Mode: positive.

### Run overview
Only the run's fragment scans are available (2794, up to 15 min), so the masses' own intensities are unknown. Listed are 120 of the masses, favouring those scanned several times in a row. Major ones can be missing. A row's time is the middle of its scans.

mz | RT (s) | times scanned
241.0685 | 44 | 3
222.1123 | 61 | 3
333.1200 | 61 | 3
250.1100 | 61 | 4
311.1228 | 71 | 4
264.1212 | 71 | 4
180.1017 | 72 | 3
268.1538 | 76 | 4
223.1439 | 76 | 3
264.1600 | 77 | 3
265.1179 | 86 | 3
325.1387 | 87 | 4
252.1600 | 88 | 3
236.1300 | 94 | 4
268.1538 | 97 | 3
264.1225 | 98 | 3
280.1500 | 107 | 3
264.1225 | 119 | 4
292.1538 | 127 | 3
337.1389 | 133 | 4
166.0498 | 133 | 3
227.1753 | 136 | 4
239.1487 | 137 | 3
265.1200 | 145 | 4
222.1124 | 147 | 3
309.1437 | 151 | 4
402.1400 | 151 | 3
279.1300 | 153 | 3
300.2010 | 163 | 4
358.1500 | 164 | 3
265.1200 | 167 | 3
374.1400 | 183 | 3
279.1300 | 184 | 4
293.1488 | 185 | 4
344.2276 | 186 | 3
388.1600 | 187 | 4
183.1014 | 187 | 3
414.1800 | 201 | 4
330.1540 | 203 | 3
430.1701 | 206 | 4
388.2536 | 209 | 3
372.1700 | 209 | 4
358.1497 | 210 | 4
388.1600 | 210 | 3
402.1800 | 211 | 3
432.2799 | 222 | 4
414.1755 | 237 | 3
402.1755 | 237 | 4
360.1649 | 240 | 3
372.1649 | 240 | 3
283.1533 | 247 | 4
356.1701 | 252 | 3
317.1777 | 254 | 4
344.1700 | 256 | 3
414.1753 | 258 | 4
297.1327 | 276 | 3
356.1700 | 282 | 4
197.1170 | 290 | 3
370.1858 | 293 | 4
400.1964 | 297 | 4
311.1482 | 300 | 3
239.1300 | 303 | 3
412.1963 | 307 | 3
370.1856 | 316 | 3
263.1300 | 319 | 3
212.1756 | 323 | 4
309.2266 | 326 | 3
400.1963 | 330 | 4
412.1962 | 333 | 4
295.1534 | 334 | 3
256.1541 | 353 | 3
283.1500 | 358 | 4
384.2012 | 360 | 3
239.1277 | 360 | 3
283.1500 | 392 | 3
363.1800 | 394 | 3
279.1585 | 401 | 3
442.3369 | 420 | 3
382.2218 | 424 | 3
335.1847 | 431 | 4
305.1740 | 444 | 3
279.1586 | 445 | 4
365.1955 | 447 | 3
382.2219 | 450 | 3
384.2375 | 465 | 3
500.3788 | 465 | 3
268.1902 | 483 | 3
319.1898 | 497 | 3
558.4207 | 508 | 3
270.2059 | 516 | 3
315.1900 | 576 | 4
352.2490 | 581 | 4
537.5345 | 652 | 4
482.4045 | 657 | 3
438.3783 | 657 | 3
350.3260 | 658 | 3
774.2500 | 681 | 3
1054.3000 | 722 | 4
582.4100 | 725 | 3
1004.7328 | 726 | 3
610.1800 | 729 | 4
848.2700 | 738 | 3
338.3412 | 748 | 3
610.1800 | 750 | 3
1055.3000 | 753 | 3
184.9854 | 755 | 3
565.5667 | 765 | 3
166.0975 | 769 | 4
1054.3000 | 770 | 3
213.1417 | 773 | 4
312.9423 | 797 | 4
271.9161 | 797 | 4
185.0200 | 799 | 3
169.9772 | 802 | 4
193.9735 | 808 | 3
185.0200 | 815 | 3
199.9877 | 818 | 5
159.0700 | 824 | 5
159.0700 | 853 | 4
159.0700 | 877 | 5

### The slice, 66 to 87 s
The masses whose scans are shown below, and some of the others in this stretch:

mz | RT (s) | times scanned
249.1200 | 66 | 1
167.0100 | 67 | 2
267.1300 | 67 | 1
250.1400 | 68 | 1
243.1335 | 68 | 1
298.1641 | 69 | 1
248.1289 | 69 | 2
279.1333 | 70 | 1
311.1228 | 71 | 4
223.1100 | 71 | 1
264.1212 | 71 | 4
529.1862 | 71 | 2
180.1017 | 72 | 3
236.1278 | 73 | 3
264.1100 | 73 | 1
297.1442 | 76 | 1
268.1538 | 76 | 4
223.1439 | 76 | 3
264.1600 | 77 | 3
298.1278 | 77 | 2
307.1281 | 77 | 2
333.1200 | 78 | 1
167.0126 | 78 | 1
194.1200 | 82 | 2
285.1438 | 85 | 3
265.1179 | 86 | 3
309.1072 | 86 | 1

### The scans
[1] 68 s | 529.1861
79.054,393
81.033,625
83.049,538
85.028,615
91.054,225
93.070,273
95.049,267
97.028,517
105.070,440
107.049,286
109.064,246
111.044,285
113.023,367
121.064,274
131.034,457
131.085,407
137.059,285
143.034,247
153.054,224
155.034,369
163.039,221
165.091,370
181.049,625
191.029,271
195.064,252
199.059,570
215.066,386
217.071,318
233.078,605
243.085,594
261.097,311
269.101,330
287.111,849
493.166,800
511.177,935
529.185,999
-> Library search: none. Formula: undetermined. Fragments with one fitting formula: 165.091 C10H13O2+, 153.054 C8H9O3+, 143.034 C6H7O4+, 137.059 C8H9O2+, 131.085 C10H11+, 131.034 C5H7O4+, 121.064 C8H9O+, 113.023 C5H5O3+, 111.044 C6H7O2+, 109.064 C7H9O+, 107.049 C7H7O+, 105.070 C8H9+, 97.028 C5H5O2+, 95.049 C6H7O+, 93.070 C7H9+, 91.054 C7H7+, 85.028 C4H5O2+, 83.049 C5H7O+, 81.033 C5H5O+, 79.054 C6H7+.

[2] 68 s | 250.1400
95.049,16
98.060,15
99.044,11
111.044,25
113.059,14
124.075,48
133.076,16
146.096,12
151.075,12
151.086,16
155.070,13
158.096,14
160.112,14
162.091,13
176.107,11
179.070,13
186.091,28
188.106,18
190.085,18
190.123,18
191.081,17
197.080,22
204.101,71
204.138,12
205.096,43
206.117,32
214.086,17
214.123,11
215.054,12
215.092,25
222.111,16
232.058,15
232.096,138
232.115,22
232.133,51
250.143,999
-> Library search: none. Formula: undetermined. Fragments with one fitting formula: 155.070 C8H11O3+, 124.075 C7H10NO+, 113.059 C6H9O2+, 111.044 C6H7O2+, 99.044 C5H7O2+, 98.060 C5H8NO+, 95.049 C6H7O+.

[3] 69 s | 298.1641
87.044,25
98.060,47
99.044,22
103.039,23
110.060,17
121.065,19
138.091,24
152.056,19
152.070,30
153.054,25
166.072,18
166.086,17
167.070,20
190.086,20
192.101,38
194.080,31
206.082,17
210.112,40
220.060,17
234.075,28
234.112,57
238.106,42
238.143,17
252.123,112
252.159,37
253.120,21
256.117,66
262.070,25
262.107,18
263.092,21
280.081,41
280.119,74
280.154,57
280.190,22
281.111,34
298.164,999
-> The ion is C15H24NO5+. (p = 0.91).
Annotated peaks: 87.044 = C4H7O2+; 98.060 = C5H8NO+; 99.044 = C5H7O2+ (loss of C10H17NO3); 103.039 = C4H7O3+ (loss of C11H17NO2); 110.060 = C6H8NO+ (loss of C9H16O4); 121.065 = C8H9O+ (loss of C7H15NO4); 138.091 = C8H12NO+ (loss of C7H12O4); 152.070 = C8H10NO2+ (loss of C7H14O3); 153.054 = C8H9O3+ (loss of C7H15NO2); 166.086 = C9H12NO2+ (loss of C6H12O3); 167.070 = C9H11O3+ (loss of C6H13NO2); 192.101 = C11H14NO2+ (loss of C4H10O3); 194.080 = C10H12NO3+ (loss of C5H12O2); 210.112 = C11H16NO3+ (loss of C4H8O2); 234.112 = C13H16NO3+; 238.143 = C13H20NO3+ (loss of C2H4O2); 252.123 = C13H18NO4+ (loss of C2H6O); 252.159 = C14H22NO3+ (loss of CH2O2); 256.117 = C12H18NO5+ (loss of C3H6); 280.154 = C15H22NO4+ (loss of H2O); 298.164 = C15H24NO5+ (precursor)

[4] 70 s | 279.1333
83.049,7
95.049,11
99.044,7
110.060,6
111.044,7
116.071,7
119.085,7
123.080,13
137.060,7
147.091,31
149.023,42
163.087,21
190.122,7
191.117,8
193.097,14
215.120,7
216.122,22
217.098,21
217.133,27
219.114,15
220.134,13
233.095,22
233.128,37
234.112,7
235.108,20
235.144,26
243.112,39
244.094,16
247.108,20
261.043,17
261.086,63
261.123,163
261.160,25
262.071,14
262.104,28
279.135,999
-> The ion is C14H19N2O4+. (p = 0.95).
Annotated peaks: 83.049 = C5H7O+ (loss of C9H12N2O3); 95.049 = C6H7O+ (loss of C8H12N2O3); 99.044 = C5H7O2+ (loss of C9H12N2O2); 111.044 = C6H7O2+ (loss of C8H12N2O2); 116.071 = C5H10NO2+ (loss of C9H9NO2); 119.085 = C9H11+ (loss of C5H8N2O4); 137.060 = C8H9O2+ (loss of C6H10N2O2); 147.091 = C9H11N2+ (loss of C5H8O4); 149.023 = C8H5O3+ (loss of C6H14N2O); 163.087 = C9H11N2O+ (loss of C5H8O3); 190.122 = C12H16NO+ (loss of C2H3NO3); 191.117 = C11H15N2O+ (loss of C3H4O3); 193.097 = C10H13N2O2+ (loss of C4H6O2); 217.133 = C13H17N2O+ (loss of CH2O3); 220.134 = C13H18NO2+ (loss of CHNO2); 233.128 = C13H17N2O2+ (loss of CH2O2); 234.112 = C13H16NO3+ (loss of CH3NO); 235.108 = C12H15N2O3+ (loss of C2H4O); 235.144 = C13H19N2O2+ (loss of CO2); 243.112 = C14H15N2O2+ (loss of 2 H2O); 247.108 = C13H15N2O3+ (loss of CH4O); 261.123 = C14H17N2O3+ (loss of H2O); 279.135 = C14H19N2O4+ (precursor)

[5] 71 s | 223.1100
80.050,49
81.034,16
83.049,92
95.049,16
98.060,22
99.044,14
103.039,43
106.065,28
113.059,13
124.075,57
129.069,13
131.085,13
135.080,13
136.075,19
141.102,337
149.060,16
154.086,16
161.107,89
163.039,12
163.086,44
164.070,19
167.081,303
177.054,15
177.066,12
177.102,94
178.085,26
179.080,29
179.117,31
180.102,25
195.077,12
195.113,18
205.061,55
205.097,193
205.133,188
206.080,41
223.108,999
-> Ion C11H15N2O3+, likely [M+H]+ of C11H14N2O3; structure open. (p = 0.74).
Annotated peaks: 80.050 = C5H6N+ (loss of C6H9NO3); 81.034 = C5H5O+ (loss of C6H10N2O2); 83.049 = C5H7O+ (loss of C6H8N2O2); 95.049 = C6H7O+ (loss of C5H8N2O2); 98.060 = C5H8NO+ (loss of C6H7NO2); 99.044 = C5H7O2+ (loss of C6H8N2O); 103.039 = C4H7O3+ (loss of C7H8N2); 106.065 = C7H8N+ (loss of C4H7NO3); 124.075 = C7H10NO+ (loss of C4H5NO2); 129.069 = C10H9+ (loss of CH6N2O3); 136.075 = C8H10NO+ (loss of C3H5NO2); 141.102 = C7H13N2O+ (loss of C4H2O2); 149.060 = C9H9O2+ (loss of C2H6N2O); 154.086 = C8H12NO2+ (loss of C3H3NO); 161.107 = C10H13N2+ (loss of CH2O3); 163.086 = C9H11N2O+ (loss of C2H4O2); 164.070 = C9H10NO2+ (loss of C2H5NO); 167.081 = C8H11N2O2+ (loss of C3H4O); 177.054 = C10H9O3+ (loss of CH6N2); 177.102 = C10H13N2O+ (loss of CH2O2); 178.085 = C10H12NO2+ (loss of CH3NO); 179.117 = C10H15N2O+ (loss of CO2); 180.102 = C10H14NO2+ (loss of HNCO); 195.113 = C10H15N2O2+ (loss of CO); 205.097 = C11H13N2O2+ (loss of H2O); 206.080 = C11H12NO3+ (loss of NH3); 223.108 = C11H15N2O3+ (precursor)

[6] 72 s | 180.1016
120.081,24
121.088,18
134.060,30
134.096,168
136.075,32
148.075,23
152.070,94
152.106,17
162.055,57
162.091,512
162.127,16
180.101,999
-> Ion C10H14NO2+, likely [M+H]+ of C10H13NO2; structure open. (p = 0.94).
Annotated peaks: 120.081 = C8H10N+ (loss of C2H4O2); 134.060 = C8H8NO+ (loss of C2H6O); 134.096 = C9H12N+ (loss of CH2O2); 136.075 = C8H10NO+ (loss of C2H4O); 148.075 = C9H10NO+ (loss of CH4O); 152.070 = C8H10NO2+ (loss of C2H4); 162.091 = C10H12NO+ (loss of H2O); 180.101 = C10H14NO2+ (precursor)
Candidates for C10H13NO2 [M+H]+, with the chance of each: 10% fusaric acid, CCCCc1ccc(C(=O)O)nc1; 4% 3-(5-ethyl-2-pyridinyl)propanoic acid, CCc1ccc(CCC(=O)O)nc1; 86% other

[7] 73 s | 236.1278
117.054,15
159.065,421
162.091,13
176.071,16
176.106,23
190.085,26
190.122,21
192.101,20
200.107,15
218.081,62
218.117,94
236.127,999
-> Tentative composition C13H18NO3+.

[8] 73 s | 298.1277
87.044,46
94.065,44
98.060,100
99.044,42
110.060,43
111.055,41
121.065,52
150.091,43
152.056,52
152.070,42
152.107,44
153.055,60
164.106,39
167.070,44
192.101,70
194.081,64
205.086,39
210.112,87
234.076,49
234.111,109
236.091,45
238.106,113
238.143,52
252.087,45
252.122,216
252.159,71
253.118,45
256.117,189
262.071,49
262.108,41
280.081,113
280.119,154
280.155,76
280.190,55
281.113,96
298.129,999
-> Tentative composition C14H20NO6+. (p = 0.65).
Annotated peaks: 87.044 = C4H7O2+; 94.065 = C6H8N+; 98.060 = C5H8NO+; 99.044 = C5H7O2+ (loss of C9H13NO4); 110.060 = C6H8NO+ (loss of C8H12O5); 121.065 = C8H9O+ (loss of C6H11NO5); 150.091 = C9H12NO+ (loss of C5H8O5); 152.070 = C8H10NO2+ (loss of C6H10O4); 152.107 = C9H14NO+ (loss of C5H6O5); 153.055 = C8H9O3+ (loss of C6H11NO3); 164.106 = C10H14NO+ (loss of C4H6O5); 167.070 = C9H11O3+ (loss of C5H9NO3); 192.101 = C11H14NO2+ (loss of C3H6O4); 194.081 = C10H12NO3+ (loss of C4H8O3); 205.086 = C12H13O3+ (loss of C2H7NO3); 210.112 = C11H16NO3+ (loss of C3H4O3); 234.076 = C12H12NO4+; 234.111 = C13H16NO3+ (loss of CH2O2 + H2O); 236.091 = C12H14NO4+ (loss of C2H6O2); 238.106 = C12H16NO4+ (loss of C2H4O2); 252.087 = C12H14NO5+ (loss of C2H6O); 256.117 = C12H18NO5+ (loss of C2H2O); 298.129 = C14H20NO6+ (precursor)

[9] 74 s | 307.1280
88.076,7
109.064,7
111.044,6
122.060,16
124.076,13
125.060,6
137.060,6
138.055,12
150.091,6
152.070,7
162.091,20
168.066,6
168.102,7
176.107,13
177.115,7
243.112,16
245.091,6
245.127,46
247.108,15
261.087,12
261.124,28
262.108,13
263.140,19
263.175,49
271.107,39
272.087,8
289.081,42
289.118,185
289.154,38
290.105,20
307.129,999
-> The ion is C15H19N2O5+. (p = 1.00).
Annotated peaks: 122.060 = C7H8NO+ (loss of C8H11NO4); 124.076 = C7H10NO+ (loss of C8H9NO4); 138.055 = C7H8NO2+ (loss of C8H11NO3); 162.091 = C10H12NO+ (loss of C5H7NO4); 168.102 = C9H14NO2+ (loss of C6H5NO3); 176.107 = C11H14NO+ (loss of C4H5NO4); 243.112 = C14H15N2O2+ (loss of CH2O2 + H2O); 245.127 = C14H17N2O2+ (loss of CH2O3); 247.108 = C13H15N2O3+ (loss of C2H4O2); 261.087 = C13H13N2O4+ (loss of C2H6O); 261.124 = C14H17N2O3+ (loss of CH2O2); 271.107 = C15H15N2O3+ (loss of 2 H2O); 289.118 = C15H17N2O4+ (loss of H2O); 307.129 = C15H19N2O5+ (precursor)

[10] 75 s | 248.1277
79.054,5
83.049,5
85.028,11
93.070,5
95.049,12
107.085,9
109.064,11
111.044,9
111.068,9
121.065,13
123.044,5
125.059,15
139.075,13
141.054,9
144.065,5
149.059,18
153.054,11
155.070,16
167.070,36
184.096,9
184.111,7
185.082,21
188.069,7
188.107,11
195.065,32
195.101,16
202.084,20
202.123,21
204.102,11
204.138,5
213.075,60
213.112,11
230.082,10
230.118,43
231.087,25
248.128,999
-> The ion is C14H18NO3+. (p = 0.98).
Annotated peaks: 79.054 = C6H7+ (loss of C8H11NO3); 83.049 = C5H7O+ (loss of C9H11NO2); 85.028 = C4H5O2+ (loss of C10H13NO); 93.070 = C7H9+ (loss of C7H9NO3); 95.049 = C6H7O+ (loss of C8H11NO2); 107.085 = C8H11+ (loss of C6H7NO3); 109.064 = C7H9O+ (loss of C7H9NO2); 111.044 = C6H7O2+ (loss of C8H11NO); 121.065 = C8H9O+ (loss of C6H9NO2); 123.044 = C7H7O2+ (loss of C7H11NO); 125.059 = C7H9O2+ (loss of C7H9NO); 139.075 = C8H11O2+ (loss of C6H7NO); 141.054 = C7H9O3+ (loss of C7H9N); 144.065 = C6H10NO3+ (loss of C8H8); 149.059 = C9H9O2+ (loss of C5H9NO); 153.054 = C8H9O3+ (loss of C6H9N); 155.070 = C8H11O3+ (loss of C6H7N); 167.070 = C9H11O3+ (loss of C5H7N); 184.096 = C9H14NO3+ (loss of C5H4); 184.111 = C13H14N+ (loss of CH2O2 + H2O); 188.069 = C11H10NO2+ (loss of C3H8O); 188.107 = C12H14NO+ (loss of C2H4O2); 195.101 = C11H15O3+ (loss of C3H3N); 202.123 = C13H16NO+ (loss of CH2O2); 204.102 = C12H14NO2+ (loss of C2H4O); 204.138 = C13H18NO+ (loss of CO2); 230.118 = C14H16NO2+ (loss of H2O); 248.128 = C14H18NO3+ (precursor)

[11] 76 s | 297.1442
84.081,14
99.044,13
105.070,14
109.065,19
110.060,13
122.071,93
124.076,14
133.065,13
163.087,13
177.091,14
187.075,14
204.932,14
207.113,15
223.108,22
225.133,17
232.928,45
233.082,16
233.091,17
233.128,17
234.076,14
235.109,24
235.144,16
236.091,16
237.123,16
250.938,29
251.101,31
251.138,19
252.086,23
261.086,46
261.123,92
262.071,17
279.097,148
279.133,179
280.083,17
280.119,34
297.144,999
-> Tentative composition C14H21N2O5+. This ion alone may not settle the call.

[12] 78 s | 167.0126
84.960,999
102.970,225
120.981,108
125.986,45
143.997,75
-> Likely inorganic or metal-containing ion. (p = 0.80)

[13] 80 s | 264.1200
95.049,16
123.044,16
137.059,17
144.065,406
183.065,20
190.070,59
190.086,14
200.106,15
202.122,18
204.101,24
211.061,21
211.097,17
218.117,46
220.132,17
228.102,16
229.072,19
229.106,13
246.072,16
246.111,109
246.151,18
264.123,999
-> Ion C14H18NO4+, likely [M+H]+ of C14H17NO4; structure open. (p = 0.73).
Annotated peaks: 123.044 = C7H7O2+ (loss of C7H11NO2); 137.059 = C8H9O2+ (loss of C6H9NO2); 144.065 = C6H10NO3+ (loss of C8H8O); 183.065 = C9H11O4+ (loss of C5H7N); 202.122 = C13H16NO+ (loss of CH2O3); 204.101 = C12H14NO2+ (loss of C2H4O2); 211.097 = C11H15O4+ (loss of C3H3N); 218.117 = C13H16NO2+ (loss of CH2O2); 246.111 = C14H16NO3+ (loss of H2O); 264.123 = C14H18NO4+ (precursor)
Candidates for C14H17NO4 [M+H]+, with the chance of each: 32% 2-morpholin-4-yl-4-oxo-4-phenylbutanoic acid, O=C(CC(C(=O)O)N1CCOCC1)c1ccccc1; 68% other

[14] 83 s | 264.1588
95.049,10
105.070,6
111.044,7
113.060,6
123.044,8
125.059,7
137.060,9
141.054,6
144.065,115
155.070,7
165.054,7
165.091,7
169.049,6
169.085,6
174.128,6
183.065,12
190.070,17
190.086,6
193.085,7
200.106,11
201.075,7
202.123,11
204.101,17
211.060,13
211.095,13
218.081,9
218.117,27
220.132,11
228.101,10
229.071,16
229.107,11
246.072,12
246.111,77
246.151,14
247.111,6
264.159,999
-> Tentative composition C15H22NO3+. A better scan would help confirm this.

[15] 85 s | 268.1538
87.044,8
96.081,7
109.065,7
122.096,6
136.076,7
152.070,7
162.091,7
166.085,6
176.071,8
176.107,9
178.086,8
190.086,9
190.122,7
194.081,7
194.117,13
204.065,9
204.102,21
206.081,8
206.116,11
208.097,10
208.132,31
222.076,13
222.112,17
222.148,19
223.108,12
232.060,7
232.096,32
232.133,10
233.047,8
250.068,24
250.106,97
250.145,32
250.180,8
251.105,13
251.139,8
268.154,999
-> The ion is C14H22NO4+.

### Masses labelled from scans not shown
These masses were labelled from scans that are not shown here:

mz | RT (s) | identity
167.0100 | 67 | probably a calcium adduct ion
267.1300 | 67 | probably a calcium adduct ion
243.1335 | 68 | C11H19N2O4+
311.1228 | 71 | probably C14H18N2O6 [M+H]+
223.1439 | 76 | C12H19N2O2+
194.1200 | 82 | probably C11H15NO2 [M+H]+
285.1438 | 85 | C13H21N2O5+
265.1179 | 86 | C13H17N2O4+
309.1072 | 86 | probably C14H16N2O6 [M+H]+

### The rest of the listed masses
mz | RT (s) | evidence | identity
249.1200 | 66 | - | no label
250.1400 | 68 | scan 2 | no label
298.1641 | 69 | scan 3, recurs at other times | C15H24NO5+ (perhaps background, or a peak's tail)
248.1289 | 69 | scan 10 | C14H18NO3+
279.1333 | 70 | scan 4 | C14H19N2O4+
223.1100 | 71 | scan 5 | probably C11H14N2O3 [M+H]+
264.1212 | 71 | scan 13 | probably C14H17NO4 [M+H]+
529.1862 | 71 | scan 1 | no label
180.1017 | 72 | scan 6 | probably C10H13NO2 [M+H]+
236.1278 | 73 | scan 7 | tentatively C13H18NO3+
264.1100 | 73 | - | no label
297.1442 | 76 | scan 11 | tentatively C14H21N2O5+
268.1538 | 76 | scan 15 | probably C14H22NO4+
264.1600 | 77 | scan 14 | tentatively C15H22NO3+
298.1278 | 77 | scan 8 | tentatively C14H20NO6+
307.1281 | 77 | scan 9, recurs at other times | C15H19N2O5+ (perhaps background, or a peak's tail)
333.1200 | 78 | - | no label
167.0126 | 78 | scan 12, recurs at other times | probably an inorganic or metal-containing ion (perhaps background, or a peak's tail)